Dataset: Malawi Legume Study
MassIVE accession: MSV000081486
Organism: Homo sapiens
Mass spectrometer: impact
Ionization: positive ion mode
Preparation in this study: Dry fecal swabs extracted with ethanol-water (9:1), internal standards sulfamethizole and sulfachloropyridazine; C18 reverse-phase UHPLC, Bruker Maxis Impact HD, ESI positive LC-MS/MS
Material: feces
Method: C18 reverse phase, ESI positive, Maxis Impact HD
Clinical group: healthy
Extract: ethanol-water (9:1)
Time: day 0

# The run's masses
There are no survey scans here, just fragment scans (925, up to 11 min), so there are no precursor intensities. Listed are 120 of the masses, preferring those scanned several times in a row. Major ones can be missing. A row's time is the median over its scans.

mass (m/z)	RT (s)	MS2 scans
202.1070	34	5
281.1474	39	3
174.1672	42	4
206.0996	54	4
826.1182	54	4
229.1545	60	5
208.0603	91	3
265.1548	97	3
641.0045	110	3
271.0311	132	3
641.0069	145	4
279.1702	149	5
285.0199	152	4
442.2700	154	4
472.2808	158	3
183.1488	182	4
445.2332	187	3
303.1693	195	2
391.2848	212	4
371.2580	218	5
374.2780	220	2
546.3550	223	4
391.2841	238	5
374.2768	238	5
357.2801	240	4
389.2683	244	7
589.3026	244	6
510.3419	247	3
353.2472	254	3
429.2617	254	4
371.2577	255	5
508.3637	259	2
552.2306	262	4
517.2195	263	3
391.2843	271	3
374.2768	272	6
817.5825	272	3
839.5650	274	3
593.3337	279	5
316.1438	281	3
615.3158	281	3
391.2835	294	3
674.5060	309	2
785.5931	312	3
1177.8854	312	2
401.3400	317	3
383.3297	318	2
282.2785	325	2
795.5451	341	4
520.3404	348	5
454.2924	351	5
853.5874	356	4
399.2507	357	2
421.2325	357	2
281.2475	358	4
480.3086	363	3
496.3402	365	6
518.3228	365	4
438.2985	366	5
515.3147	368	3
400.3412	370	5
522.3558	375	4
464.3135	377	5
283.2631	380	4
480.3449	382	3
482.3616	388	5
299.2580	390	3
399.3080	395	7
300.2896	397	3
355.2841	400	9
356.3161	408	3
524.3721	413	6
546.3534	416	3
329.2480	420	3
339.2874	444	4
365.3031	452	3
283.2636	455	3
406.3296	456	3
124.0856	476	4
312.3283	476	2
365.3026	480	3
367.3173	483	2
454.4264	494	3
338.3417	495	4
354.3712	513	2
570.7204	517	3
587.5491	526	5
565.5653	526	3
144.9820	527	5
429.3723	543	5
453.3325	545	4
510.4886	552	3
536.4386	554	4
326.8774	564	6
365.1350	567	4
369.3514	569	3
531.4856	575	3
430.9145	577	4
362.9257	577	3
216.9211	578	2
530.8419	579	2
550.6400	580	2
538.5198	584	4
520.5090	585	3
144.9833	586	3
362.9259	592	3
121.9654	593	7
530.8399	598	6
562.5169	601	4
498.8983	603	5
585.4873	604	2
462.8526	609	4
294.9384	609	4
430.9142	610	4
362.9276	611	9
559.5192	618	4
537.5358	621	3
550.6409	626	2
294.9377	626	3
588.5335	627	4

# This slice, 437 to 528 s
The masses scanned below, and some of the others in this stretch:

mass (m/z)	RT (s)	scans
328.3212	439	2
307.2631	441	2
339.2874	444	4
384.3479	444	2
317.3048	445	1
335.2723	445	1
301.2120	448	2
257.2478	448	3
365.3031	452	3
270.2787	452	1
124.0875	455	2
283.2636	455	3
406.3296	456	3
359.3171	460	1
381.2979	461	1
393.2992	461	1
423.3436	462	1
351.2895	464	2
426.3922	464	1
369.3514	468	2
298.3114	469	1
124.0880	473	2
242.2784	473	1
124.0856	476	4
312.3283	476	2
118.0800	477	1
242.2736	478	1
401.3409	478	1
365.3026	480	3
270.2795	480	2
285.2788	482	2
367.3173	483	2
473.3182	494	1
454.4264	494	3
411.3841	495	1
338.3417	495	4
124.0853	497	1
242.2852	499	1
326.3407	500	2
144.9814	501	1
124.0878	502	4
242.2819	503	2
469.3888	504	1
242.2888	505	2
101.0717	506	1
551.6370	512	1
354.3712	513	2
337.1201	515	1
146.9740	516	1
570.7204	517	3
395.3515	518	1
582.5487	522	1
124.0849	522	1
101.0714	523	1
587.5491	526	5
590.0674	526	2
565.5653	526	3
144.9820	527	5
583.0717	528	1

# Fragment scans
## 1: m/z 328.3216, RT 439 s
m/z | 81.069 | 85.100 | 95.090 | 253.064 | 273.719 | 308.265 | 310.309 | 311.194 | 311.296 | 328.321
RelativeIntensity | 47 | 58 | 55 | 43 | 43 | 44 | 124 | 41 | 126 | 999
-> [M+H]+ of C20H41NO2; a weak lead is NAE 18:0, CCCCCCCCCCCCCCCCCC(=O)NCCO or something close to it.

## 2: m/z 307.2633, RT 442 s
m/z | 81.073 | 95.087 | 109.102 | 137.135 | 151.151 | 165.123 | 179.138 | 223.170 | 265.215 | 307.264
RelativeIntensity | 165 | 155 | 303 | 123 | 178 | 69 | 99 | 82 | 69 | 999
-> Composition C20H35O2+; not identified further.

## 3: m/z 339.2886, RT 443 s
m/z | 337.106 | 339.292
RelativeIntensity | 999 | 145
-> Ion formula probably C21H39O3+. A better scan would help confirm this. Some main peaks are unassigned, so the spectrum may be mixed.

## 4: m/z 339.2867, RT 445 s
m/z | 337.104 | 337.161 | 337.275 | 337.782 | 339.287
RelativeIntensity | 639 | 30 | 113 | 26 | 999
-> Ion formula probably C21H39O3+. A better scan would help confirm this.

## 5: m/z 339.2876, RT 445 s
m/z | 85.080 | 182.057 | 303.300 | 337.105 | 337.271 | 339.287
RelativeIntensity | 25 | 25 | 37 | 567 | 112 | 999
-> Ion formula probably C21H39O3+. A better scan would help confirm this.

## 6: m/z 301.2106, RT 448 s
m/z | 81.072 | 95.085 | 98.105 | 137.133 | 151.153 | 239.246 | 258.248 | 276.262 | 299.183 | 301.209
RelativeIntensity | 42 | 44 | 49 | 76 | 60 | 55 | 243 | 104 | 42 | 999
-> Small ions: 137.133 C10H17+, 95.085 C7H11+.

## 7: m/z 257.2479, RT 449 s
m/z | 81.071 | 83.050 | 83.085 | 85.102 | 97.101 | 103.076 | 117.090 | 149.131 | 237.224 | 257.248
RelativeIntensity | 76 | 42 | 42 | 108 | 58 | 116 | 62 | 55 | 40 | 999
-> Composition C16H33O2+; not identified further.

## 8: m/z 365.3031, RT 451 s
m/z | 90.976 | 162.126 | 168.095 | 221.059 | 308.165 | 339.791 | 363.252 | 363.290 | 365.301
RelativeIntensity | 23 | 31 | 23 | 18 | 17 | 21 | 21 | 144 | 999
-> Formula candidates: C23H41O3+, score 0.21.

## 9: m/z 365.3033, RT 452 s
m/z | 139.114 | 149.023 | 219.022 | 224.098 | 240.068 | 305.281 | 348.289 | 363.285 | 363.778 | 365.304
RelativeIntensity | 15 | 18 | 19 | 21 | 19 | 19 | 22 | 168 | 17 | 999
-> Ion formula probably C23H41O3+. A better scan would help confirm this.

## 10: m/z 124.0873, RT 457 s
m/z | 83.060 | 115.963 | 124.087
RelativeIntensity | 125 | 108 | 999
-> Ion formula probably C6H10N3+. Estimated probability 0.51.
Peak formulas, by exact mass:
83.060 = C4H7N2+
124.087 = precursor

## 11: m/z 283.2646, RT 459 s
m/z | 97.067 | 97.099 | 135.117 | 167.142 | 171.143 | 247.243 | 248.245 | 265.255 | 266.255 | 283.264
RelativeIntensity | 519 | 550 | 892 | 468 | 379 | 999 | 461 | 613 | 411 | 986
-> Composition C18H35O2+; not identified further. Some main peaks are unassigned, so the spectrum may be mixed.

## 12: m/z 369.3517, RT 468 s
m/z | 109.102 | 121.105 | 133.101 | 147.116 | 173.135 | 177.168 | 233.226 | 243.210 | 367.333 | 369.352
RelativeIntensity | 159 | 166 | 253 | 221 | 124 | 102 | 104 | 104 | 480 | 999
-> Composition C27H45+; not identified further.

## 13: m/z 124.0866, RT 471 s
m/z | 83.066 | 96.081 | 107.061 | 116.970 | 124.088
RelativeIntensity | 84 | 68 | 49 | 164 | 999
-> Likely formula C6H9N3 ([M+H]+, ion C6H10N3+).

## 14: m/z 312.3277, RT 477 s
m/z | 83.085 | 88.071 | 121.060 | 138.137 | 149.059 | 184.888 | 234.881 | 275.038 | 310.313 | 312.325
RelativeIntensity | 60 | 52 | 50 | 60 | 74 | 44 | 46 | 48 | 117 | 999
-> Ion formula probably C20H42NO+. A better scan would help confirm this.

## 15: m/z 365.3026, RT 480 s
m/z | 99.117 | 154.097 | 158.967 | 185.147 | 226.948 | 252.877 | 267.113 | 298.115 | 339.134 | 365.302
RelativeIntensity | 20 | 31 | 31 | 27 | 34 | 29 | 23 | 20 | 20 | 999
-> Ion formula probably C21H42NaO3+. Another ion of the same compound would help confirm this.

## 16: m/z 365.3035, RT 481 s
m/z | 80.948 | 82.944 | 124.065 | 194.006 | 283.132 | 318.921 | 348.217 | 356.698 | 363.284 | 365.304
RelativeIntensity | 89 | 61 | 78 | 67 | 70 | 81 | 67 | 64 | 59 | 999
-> Ion formula probably C21H42NaO3+. Another ion of the same compound would help confirm this.

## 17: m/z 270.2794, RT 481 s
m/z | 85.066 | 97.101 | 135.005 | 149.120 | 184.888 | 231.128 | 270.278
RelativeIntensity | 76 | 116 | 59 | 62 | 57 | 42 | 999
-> Composition C17H36NO+; not identified further.

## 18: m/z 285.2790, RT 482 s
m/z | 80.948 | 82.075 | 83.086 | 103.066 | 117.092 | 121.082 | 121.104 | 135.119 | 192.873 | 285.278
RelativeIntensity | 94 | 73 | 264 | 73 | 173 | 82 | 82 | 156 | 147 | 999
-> Likely formula C18H36O2 ([M+H]+, ion C18H37O2+).

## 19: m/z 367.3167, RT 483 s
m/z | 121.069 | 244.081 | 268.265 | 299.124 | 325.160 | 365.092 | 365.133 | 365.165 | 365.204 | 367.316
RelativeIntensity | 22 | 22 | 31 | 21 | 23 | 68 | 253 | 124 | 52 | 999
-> Ion formula probably C21H44NaO3+. A better scan would help confirm this.

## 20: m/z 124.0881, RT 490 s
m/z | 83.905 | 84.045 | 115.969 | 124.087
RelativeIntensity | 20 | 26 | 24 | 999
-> Ion formula probably C6H10N3+. A better scan would help confirm this.

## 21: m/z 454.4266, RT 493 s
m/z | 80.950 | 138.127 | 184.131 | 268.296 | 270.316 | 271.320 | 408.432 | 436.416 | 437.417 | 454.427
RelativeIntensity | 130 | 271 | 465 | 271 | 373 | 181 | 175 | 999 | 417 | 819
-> Composition C28H56NO3+; not identified further. A better scan would help confirm this.

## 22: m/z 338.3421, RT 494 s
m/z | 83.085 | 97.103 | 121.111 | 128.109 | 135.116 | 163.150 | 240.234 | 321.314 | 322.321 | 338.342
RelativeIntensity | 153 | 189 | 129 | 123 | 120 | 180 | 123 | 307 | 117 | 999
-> Likely the lipid FA 22:1 amide (C22H43NO, [M+H]+).

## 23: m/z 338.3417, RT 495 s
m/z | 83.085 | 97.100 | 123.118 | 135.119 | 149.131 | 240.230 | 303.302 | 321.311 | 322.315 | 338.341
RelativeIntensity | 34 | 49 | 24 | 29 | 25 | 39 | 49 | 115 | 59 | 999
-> Ion formula probably C22H44NO+. A better scan would help confirm this.

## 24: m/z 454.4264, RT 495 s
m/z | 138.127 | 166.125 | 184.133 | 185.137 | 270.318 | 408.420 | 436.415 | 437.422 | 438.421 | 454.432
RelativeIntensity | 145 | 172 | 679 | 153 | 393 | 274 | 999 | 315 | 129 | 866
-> Precursor loses H2O to 436.415, CH2O2 to 408.420.

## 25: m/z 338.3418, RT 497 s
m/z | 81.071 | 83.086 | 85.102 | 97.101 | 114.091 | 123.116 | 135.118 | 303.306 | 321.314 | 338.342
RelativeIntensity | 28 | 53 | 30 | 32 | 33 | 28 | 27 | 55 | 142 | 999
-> Tentatively the lipid FA 22:1 amide (C22H43NO, [M+H]+). Estimated probability 0.50.
Peak formulas, by exact mass:
81.071 = C6H9+
83.086 = C6H11+
85.102 = C6H13+
97.101 = C7H13+
114.091 = C6H12NO+
123.116 = C9H15+
135.118 = C10H15+
303.306 = C22H39+
321.314 = C22H41O+
338.342 = precursor

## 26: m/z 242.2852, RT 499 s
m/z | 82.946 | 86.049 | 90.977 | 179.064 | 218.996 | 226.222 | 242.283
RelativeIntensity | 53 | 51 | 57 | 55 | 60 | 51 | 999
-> Ion formula probably C16H36N+.

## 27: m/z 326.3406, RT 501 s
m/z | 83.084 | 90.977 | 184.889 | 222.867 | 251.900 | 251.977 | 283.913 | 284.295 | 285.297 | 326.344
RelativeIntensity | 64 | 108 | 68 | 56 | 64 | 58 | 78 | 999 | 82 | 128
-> Ion formula probably C21H44NO+. A better scan would help confirm this. Estimated probability 0.81.
Peak formulas, by exact mass:
83.084 = C6H11+
284.295 = C18H38NO+
326.344 = precursor

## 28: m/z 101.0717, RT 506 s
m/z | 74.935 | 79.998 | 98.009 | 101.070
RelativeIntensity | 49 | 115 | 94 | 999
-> Composition C4H9N2O+; not identified further. A better scan would help confirm this.

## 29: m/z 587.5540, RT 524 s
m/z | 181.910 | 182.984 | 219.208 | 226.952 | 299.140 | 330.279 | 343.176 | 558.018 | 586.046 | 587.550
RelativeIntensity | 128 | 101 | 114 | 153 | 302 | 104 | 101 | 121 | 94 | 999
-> Ion formula probably C36H72N2NaO2+. Another ion of the same compound would help confirm this.

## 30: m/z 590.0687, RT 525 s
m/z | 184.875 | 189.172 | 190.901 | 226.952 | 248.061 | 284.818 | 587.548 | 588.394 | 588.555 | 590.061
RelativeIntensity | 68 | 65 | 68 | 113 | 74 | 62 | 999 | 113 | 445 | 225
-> Reads as inorganic or metal-containing ion. A better scan would help confirm this. Estimated probability 0.78.

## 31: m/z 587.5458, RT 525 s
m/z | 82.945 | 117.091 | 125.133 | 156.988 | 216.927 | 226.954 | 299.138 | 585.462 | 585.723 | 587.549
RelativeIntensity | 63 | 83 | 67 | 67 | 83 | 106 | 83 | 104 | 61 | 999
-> Ion formula probably C36H72N2NaO2+. Another ion of the same compound would help confirm this.

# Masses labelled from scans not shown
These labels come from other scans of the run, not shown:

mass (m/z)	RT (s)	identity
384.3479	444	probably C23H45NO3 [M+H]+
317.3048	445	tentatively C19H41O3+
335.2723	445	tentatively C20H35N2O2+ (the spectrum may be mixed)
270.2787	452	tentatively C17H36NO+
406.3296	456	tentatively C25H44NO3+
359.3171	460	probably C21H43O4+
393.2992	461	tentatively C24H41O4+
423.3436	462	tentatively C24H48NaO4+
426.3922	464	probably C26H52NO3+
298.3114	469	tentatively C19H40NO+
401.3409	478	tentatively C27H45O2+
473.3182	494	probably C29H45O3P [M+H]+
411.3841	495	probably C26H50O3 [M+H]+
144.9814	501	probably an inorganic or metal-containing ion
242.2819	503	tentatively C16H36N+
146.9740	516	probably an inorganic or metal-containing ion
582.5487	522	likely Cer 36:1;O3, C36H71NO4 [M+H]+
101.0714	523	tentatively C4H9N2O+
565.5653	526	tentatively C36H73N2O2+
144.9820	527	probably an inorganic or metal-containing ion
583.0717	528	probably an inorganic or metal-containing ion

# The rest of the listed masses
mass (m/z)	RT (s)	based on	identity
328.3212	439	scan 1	tentatively NAE 18:0 or an isomer, C20H41NO2 [M+H]+
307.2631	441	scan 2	probably C20H35O2+
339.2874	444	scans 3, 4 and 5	tentatively C21H39O3+ (the spectrum may be mixed)
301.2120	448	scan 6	no label
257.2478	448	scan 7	probably C16H33O2+
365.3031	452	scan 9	tentatively C23H41O3+
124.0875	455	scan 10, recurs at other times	tentatively C6H10N3+ (perhaps background, or a peak's tail)
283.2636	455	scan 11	probably C18H35O2+ (the spectrum may be mixed)
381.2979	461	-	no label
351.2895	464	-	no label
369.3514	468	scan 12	probably C27H45+
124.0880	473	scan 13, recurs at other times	probably C6H9N3 [M+H]+ (perhaps background, or a peak's tail)
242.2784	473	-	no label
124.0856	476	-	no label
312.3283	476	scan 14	tentatively C20H42NO+
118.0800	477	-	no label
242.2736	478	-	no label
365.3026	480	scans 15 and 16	tentatively C21H42NaO3+
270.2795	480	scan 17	probably C17H36NO+
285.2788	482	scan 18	probably C18H36O2 [M+H]+
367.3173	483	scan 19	tentatively C21H44NaO3+
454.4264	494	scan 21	probably C28H56NO3+
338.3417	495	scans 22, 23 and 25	likely FA 22:1 amide, C22H43NO [M+H]+, usually a lab contaminant
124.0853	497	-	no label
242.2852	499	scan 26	tentatively C16H36N+
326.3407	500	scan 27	tentatively C21H44NO+
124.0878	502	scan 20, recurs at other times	tentatively C6H10N3+ (perhaps background, or a peak's tail)
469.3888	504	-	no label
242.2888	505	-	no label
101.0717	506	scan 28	probably C4H9N2O+
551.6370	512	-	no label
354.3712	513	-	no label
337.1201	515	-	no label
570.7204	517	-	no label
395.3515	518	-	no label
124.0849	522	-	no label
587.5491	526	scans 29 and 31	tentatively C36H72N2NaO2+
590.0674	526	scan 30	probably an inorganic or metal-containing ion